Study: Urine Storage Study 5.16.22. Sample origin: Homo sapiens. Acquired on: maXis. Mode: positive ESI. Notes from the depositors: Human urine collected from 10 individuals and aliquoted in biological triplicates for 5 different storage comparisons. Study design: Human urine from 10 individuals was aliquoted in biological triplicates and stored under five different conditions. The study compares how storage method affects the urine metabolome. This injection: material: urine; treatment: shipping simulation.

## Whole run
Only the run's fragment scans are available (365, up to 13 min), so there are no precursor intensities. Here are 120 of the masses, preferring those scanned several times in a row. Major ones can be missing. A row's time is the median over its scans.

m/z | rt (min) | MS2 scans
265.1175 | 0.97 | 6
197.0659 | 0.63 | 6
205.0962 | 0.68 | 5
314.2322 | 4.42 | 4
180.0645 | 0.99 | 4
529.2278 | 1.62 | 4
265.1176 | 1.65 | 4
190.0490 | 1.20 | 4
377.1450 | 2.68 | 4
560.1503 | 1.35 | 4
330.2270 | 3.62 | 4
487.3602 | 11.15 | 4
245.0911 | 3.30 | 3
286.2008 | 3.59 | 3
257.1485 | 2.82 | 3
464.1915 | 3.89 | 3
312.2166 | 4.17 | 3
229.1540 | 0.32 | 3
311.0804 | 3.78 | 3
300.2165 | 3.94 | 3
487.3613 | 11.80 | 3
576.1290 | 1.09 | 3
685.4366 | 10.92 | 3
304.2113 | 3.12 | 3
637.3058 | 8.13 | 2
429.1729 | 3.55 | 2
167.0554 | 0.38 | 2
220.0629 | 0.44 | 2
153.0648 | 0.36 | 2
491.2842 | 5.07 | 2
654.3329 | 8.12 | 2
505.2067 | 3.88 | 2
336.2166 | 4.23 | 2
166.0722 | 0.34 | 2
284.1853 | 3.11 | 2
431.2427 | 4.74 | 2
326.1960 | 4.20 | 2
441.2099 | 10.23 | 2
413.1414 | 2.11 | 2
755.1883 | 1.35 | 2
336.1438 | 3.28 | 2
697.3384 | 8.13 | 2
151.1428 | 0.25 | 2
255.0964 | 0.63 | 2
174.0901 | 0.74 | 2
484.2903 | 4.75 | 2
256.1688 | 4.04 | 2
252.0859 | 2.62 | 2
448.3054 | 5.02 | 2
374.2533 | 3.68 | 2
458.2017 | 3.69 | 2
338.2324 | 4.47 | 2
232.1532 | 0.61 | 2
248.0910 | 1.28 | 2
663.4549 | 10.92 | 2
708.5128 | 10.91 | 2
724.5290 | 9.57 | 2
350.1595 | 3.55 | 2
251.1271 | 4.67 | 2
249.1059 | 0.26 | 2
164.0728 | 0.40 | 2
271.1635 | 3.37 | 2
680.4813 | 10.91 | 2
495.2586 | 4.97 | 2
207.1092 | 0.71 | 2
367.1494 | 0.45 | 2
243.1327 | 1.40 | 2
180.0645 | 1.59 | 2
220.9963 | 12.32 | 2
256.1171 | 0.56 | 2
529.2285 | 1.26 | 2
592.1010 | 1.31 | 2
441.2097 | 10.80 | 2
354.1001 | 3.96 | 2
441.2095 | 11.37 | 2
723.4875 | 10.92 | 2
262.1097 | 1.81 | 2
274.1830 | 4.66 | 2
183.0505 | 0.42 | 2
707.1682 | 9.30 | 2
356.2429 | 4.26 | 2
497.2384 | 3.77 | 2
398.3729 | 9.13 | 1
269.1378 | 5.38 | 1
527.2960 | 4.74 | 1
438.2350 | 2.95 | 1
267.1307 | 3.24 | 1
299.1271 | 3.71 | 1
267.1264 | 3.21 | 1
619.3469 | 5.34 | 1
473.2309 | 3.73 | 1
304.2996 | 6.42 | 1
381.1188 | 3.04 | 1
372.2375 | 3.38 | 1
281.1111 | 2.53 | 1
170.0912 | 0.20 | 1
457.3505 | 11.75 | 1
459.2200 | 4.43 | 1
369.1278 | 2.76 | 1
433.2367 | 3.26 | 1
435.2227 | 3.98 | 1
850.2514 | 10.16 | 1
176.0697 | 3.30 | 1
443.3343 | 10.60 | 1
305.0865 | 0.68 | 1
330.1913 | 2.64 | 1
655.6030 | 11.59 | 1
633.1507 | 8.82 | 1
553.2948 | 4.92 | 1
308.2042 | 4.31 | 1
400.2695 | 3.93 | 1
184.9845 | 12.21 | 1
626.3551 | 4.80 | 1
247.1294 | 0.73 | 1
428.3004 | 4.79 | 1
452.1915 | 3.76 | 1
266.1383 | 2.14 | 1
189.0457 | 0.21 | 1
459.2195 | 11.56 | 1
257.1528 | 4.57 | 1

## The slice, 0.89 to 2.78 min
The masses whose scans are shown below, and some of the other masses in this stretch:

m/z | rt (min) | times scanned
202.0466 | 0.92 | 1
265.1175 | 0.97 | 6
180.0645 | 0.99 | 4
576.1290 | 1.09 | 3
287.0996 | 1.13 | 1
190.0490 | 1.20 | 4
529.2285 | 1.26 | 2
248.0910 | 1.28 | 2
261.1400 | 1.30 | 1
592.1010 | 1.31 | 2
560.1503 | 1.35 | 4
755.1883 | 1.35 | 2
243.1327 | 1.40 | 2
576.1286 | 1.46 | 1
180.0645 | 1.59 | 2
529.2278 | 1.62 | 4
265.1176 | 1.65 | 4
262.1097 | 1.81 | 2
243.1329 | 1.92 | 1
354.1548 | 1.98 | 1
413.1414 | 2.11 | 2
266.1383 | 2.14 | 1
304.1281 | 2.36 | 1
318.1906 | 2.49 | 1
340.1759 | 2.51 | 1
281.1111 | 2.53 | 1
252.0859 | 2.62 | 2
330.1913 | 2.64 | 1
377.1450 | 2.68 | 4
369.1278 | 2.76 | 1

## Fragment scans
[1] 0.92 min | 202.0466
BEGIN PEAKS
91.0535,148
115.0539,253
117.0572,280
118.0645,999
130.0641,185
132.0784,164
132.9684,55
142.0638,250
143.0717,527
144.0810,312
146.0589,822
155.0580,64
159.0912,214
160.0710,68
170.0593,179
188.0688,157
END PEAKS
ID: Best ion formula, uncertain: C9H9NNaO3+. Possibly formed in the source. (p = 0.51).
Peak assignments: 91.0535 C7H7+; 115.0539 C9H7+; 118.0645 C8H8N+

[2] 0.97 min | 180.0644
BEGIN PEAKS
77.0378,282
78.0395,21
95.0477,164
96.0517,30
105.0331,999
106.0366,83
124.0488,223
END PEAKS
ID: Composition C9H10NO3+; not identified further. (p = 1.00). Class: Benzene and substituted derivatives.
Peak assignments: 77.0378 C6H5+; 95.0477 C6H7O+; 105.0331 C7H5O+

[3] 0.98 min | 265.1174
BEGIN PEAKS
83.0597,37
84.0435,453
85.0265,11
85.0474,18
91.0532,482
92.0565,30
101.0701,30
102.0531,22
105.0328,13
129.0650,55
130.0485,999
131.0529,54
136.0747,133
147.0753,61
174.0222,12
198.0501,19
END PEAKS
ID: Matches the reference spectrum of Phenylacetylglutamine. Formula C13H16N2O4, ion [M+H]+, structure NC(=O)CCC(NC(=O)Cc1ccccc1)C(=O)O. Belongs to Carboxylic acids and derivatives.
Peak assignments: 83.0597 C4H7N2+; 84.0435 C4H6NO+; 91.0532 C7H7+ benzyl/tropylium; 101.0701 C4H9N2O+; 102.0531 C4H8NO2+; 129.0650 C5H9N2O2+; 130.0485 C5H8NO3+ from *C(CCC(N)=O)C(=O)O; 136.0747 C8H10NO+ from *NC(=O)Cc1ccccc1; 147.0753 C5H11N2O3+ from *NC(CCC(N)=O)C(=O)O

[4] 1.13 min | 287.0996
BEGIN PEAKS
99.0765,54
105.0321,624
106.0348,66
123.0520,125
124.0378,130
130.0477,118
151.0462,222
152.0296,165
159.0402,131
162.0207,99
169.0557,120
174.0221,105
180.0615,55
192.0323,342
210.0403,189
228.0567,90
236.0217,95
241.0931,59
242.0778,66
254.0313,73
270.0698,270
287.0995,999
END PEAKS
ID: C13H16N2O4, seen as [M+Na]+; assigned to Phenylacetylglutamine, NC(=O)CCC(NC(=O)Cc1ccccc1)C(=O)O. (p = 0.92). Class: Carboxylic acids and derivatives.
Peak assignments: 105.0321 C7H5O+; 123.0520 C4H8N2NaO+; 124.0378 C6H6NO2+; 151.0462 C5H8N2NaO2+; 152.0296 C5H7NNaO3+; 159.0402 C8H8NaO2+; 169.0557 C5H10N2NaO3+; 180.0615 C7H11NNaO3+; 241.0931 C12H14N2NaO2+; 242.0778 C12H13NNaO3+; 270.0698 C13H13NNaO4+; 287.0995 precursor
Structure candidates for C13H16N2O4 [M+Na]+, most likely first: Phenylacetylglutamine, NC(=O)CCC(NC(=O)Cc1ccccc1)C(=O)O (92%); not listed (8%)

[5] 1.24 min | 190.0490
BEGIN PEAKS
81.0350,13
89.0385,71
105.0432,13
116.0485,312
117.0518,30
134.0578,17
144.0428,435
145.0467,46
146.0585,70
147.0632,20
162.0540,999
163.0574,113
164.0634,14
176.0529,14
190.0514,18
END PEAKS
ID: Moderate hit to Kynurenic acid, c1c(C(=O)O)[nH]c2ccccc2c1=O; C10H7NO3 as [M+H]+. The formula is firmer than the structure. The spectrum does not separate it from 1-oxo-1,2-dihydroisoquinoline-3-carboxylic acid (O=C(O)c1cc2ccccc2c(=O)[nH]1). (Organoheterocyclic compounds > Quinolines and derivatives).
Peak assignments: 89.0385 C7H5+; 116.0485 C8H6N+; 134.0578 C8H8NO+; 144.0428 C9H6NO+; 162.0540 C9H8NO2+

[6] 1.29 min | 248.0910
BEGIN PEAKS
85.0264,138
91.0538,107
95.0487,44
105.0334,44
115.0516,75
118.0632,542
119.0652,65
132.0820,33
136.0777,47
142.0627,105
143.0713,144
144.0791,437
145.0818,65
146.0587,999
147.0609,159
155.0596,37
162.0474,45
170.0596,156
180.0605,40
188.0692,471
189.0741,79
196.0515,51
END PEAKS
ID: Likely formula C13H13NO4 ([M+H]+, ion C13H14NO4+). (p = 0.81).
Peak assignments: 85.0264 C4H5O2+; 91.0538 C7H7+; 95.0487 C6H7O+; 105.0334 C7H5O+; 118.0632 C8H8N+; 142.0627 C10H8N+; 144.0791 C10H10N+; 146.0587 C9H8NO+; 170.0596 C11H8NO+; 188.0692 C11H10NO2+

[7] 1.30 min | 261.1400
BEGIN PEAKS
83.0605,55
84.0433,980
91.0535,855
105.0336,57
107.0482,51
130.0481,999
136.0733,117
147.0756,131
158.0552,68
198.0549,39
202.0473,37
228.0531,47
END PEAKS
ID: Fragments with one fitting formula: 91.0535 C7H7+, 83.0605 C4H7N2+. Commonly read as 91.0535 (benzyl or tropylium), though other structures fit. No formula scored well. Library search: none.

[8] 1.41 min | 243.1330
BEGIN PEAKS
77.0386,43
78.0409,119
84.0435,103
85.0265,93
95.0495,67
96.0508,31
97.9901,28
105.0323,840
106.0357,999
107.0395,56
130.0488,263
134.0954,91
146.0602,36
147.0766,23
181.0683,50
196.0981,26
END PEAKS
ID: Best ion formula, uncertain: C11H19N2O4+. (p = 0.66).
Peak assignments: 77.0386 C6H5+; 84.0435 C4H6NO+; 85.0265 C4H5O2+; 95.0495 C6H7O+; 105.0323 C7H5O+; 130.0488 C5H8NO3+; 134.0954 C9H12N+

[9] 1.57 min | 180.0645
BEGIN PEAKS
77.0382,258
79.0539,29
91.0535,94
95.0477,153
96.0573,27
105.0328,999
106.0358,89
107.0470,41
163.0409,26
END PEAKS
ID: Composition C9H10NO3+; not identified further. (p = 1.00). Class: Benzene and substituted derivatives.
Peak assignments: 77.0382 C6H5+; 91.0535 C7H7+; 95.0477 C6H7O+; 105.0328 C7H5O+; 107.0470 C7H7O+

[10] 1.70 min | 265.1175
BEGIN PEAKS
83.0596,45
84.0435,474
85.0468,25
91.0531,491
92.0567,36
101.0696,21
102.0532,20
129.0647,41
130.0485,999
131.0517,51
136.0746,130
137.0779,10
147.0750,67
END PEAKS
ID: Putatively Phenylacetylglutamine (C13H16N2O4, [M+H]+): NC(=O)CCC(NC(=O)Cc1ccccc1)C(=O)O. Class: Organic acids and derivatives / Carboxylic acids and derivatives.
Peak assignments: 83.0596 C4H7N2+; 84.0435 C4H6NO+; 91.0531 C7H7+ benzyl/tropylium; 101.0696 C4H9N2O+; 102.0532 C4H8NO2+; 129.0647 C5H9N2O2+; 130.0485 C5H8NO3+ from *C(CCC(N)=O)C(=O)O; 136.0746 C8H10NO+ from *NC(=O)Cc1ccccc1; 147.0750 C5H11N2O3+ from *NC(CCC(N)=O)C(=O)O

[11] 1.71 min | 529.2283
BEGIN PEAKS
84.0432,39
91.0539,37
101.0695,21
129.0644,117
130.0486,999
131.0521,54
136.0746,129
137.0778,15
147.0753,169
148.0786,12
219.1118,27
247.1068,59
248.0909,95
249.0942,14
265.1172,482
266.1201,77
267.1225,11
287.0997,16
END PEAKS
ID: Comes out with scan 10, and the two masses fit one molecule, C13H16N2O4, as [M+H]+ there and [2M+H]+ here. The ion is then C26H33N4O8+.
Peak assignments: 129.0644 C5H9N2O2+; 130.0486 C5H8NO3+; 136.0746 C8H10NO+; 147.0753 C5H11N2O3+; 247.1068 C13H15N2O3+; 248.0909 C13H14NO4+; 265.1172 C13H17N2O4+

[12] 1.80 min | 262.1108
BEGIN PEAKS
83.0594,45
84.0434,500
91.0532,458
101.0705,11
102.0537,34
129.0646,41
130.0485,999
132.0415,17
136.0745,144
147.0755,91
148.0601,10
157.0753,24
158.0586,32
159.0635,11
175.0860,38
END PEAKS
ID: Formula candidates: C11H20NO4S+ 0.33. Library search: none.

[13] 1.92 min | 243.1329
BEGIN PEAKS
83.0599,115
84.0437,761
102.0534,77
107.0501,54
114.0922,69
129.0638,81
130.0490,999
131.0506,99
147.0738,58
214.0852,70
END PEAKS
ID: Likely formula C11H18N2O4 ([M+H]+, ion C11H19N2O4+). (p = 0.98). Class: Carboxylic acids and derivatives.
Peak assignments: 83.0599 C4H7N2+; 84.0437 C4H6NO+; 102.0534 C4H8NO2+; 129.0638 C5H9N2O2+; 130.0490 C5H8NO3+; 147.0738 C5H11N2O3+
Structure candidates for C11H18N2O4 [M+H]+, most likely first: 5-amino-2-(hex-2-enoylamino)-5-oxopentanoic acid, CCCC=CC(=O)NC(CCC(N)=O)C(=O)O (in silico) (19%); not listed (81%)

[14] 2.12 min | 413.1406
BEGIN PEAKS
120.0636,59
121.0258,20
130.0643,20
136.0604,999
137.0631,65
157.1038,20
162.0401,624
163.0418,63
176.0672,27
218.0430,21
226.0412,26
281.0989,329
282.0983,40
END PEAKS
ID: Level 2: N6-Threonylcarbamoyladenosine | C15H20N6O8 | [M+H]+ | CC(O)C(NC(=O)Nc1ncnc2c1ncn2C1OC(CO)C(O)C1O)C(=O)O.
Peak assignments: 120.0636 C4H10NO3+ from *NC(C(=O)O)C(C)O; 162.0401 C6H4N5O+; 282.0983 C14H12N5O2+

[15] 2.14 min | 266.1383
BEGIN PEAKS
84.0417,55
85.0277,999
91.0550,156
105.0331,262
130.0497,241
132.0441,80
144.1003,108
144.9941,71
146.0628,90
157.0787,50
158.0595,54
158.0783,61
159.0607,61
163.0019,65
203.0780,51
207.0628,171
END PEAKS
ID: Composition C14H20NO4+; not identified further. (p = 1.00).
Peak assignments: 85.0277 C4H5O2+; 105.0331 C7H5O+; 130.0497 C5H8NO3+; 132.0441 C8H6NO+; 144.1003 C7H14NO2+; 207.0628 C11H11O4+

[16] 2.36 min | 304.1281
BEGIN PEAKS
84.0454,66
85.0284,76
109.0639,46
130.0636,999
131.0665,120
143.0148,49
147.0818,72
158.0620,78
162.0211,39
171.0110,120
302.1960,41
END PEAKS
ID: Likely formula C15H17N3O4 ([M+H]+, ion C15H18N3O4+). (p = 0.95). Class: Carboxylic acids and derivatives.
Peak assignments: 85.0284 C4H5O2+; 109.0639 C7H9O+; 130.0636 C9H8N+
Structure candidates for C15H17N3O4 [M+H]+, most likely first: indol-3-ylacetylglutamine, NC(=O)CCC(NC(=O)Cc1c[nH]c2ccccc12)C(=O)O (20%); NC(=O)C(CCC(=O)O)NC(=O)Cc1c[nH]c2ccccc12 (in silico) (3%); not listed (77%)

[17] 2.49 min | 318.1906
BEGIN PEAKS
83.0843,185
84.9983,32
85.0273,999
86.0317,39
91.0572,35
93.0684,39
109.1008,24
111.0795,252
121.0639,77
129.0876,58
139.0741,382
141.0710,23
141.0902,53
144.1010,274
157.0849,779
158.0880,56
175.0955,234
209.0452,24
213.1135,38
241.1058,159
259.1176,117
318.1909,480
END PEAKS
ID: Level 3: CAR 8:1;O2 | C15H27NO6 | [M+H]+.
Peak assignments: 83.0843 C6H11+; 85.0273 C4H5O2+; 111.0795 C7H11O+; 121.0639 C8H9O+; 139.0741 C8H11O2+; 141.0902 C8H13O2+; 144.1010 C7H14NO2+; 157.0849 C8H13O3+; 175.0955 C8H15O4+; 241.1058 C12H17O5+; 259.1176 C12H19O6+; 318.1909 precursor

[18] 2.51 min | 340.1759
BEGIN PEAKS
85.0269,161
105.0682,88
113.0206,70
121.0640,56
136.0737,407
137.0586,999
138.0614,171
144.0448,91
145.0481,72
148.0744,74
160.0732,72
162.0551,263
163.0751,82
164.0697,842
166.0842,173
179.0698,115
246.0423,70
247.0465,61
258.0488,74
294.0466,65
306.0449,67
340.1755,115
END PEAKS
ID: Likely formula C17H25NO6 ([M+H]+, ion C17H26NO6+). (p = 0.84).
Peak assignments: 85.0269 C4H5O2+; 105.0682 C8H9+; 121.0640 C8H9O+; 136.0737 C8H10NO+; 137.0586 C8H9O2+; 145.0481 C6H9O4+; 148.0744 C9H10NO+; 160.0732 C10H10NO+; 163.0751 C10H11O2+; 164.0697 C9H10NO2+; 166.0842 C9H12NO2+; 179.0698 C10H11O3+; 340.1755 precursor
Structure candidates for C17H25NO6 [M+H]+, most likely first: COc1cc(CCC(=O)OC(CC(=O)[O-])C[N+](C)(C)C)ccc1O (in silico) (13%); not listed (87%)

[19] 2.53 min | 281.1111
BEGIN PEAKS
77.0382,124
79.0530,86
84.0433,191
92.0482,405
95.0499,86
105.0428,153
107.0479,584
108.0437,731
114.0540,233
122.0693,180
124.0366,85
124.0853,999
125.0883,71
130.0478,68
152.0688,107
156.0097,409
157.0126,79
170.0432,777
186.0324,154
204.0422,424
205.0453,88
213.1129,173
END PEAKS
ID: Likely formula C13H16N2O5 ([M+H]+, ion C13H17N2O5+). (p = 0.92).
Peak assignments: 77.0382 C6H5+; 79.0530 C6H7+; 84.0433 C4H6NO+; 92.0482 C6H6N+; 105.0428 C6H5N2+; 107.0479 C7H7O+; 108.0437 C6H6NO+; 114.0540 C5H8NO2+; 130.0478 C5H8NO3+; 152.0688 C8H10NO2+; 170.0432 C7H8NO4+
Structure candidates for C13H16N2O5 [M+H]+, most likely first: 5-amino-5-oxo-2-[(2-phenoxyacetyl)amino]pentanoic acid, NC(=O)CCC(NC(=O)COc1ccccc1)C(=O)O (in silico) (22%); not listed (78%)

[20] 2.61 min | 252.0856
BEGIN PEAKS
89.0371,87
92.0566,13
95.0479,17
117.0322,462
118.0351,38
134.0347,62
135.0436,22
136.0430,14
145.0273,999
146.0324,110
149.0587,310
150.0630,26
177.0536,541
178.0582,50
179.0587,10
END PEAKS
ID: Composition C12H14NO5+; not identified further. (p = 0.99).
Peak assignments: 89.0371 C7H5+; 117.0322 C8H5O+; 145.0273 C9H5O2+; 149.0587 C9H9O2+; 177.0536 C10H9O3+

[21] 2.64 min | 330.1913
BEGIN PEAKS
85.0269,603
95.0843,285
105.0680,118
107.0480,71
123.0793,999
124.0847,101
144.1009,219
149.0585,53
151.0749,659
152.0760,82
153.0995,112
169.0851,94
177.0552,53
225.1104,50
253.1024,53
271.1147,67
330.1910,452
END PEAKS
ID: Level 3: CAR 9:2;O2 | C16H27NO6 | [M+H]+.
Peak assignments: 85.0269 C4H5O2+; 95.0843 C7H11+; 105.0680 C8H9+; 107.0480 C7H7O+; 123.0793 C8H11O+; 144.1009 C7H14NO2+; 149.0585 C9H9O2+; 151.0749 C9H11O2+; 169.0851 C9H13O3+; 225.1104 C12H17O4+; 271.1147 C13H19O6+; 330.1910 precursor

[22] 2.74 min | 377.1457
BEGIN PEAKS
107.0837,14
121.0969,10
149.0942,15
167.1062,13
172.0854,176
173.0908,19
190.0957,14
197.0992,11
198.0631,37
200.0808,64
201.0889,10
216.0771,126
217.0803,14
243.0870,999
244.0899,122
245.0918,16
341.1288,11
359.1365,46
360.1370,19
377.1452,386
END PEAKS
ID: C17H20N4O6, [M+H]+: Riboflavin or an isomer (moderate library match). Cc1cc2nc3c(=O)[nH]c(=O)nc-3n(CC(O)C(O)C(O)CO)c2cc1C.
Peak assignments: 172.0854 C10H10N3+; 198.0631 C11H8N3O+; 200.0808 C11H10N3O+; 377.1452 precursor

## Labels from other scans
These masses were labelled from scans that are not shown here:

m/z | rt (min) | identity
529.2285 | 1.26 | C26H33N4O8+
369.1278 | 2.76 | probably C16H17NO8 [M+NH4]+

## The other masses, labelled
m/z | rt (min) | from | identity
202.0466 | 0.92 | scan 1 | tentatively C9H9NNaO3+
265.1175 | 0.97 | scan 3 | putatively Phenylacetylglutamine, C13H16N2O4 [M+H]+
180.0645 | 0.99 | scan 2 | C9H10NO3+
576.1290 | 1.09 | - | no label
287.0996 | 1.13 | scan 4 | Phenylacetylglutamine, C13H16N2O4 [M+Na]+
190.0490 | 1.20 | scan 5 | tentatively Kynurenic acid or an isomer, C10H7NO3 [M+H]+
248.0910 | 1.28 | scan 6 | probably C13H13NO4 [M+H]+
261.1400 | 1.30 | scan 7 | no label
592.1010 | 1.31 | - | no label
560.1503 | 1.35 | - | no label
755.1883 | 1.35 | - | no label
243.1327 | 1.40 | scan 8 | tentatively C11H19N2O4+
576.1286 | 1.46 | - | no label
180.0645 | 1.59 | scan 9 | C9H10NO3+
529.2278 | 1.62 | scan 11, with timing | probably [2M+H]+ of the molecule that gives 265.1176 (putatively Phenylacetylglutamine)
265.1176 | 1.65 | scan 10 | putatively Phenylacetylglutamine, C13H16N2O4 [M+H]+
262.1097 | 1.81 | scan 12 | no label
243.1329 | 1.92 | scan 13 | probably C11H18N2O4 [M+H]+
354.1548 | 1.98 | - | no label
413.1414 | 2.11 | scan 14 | putatively N6-Threonylcarbamoyladenosine, C15H20N6O8 [M+H]+
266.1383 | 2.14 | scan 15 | C14H20NO4+
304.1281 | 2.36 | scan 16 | probably C15H17N3O4 [M+H]+
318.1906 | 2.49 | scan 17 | CAR 8:1;O2, C15H27NO6 [M+H]+
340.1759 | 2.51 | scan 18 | probably C17H25NO6 [M+H]+
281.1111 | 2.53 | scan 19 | probably C13H16N2O5 [M+H]+
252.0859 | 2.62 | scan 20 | C12H14NO5+
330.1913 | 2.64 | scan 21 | CAR 9:2;O2, C16H27NO6 [M+H]+
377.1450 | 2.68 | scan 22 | tentatively Riboflavin or an isomer, C17H20N4O6 [M+H]+

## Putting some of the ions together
- At 1.65 min, 2 masses probably come from one molecule, putatively Phenylacetylglutamine (C13H16N2O4): 265.1176 [M+H]+ and 529.2278 [2M+H]+.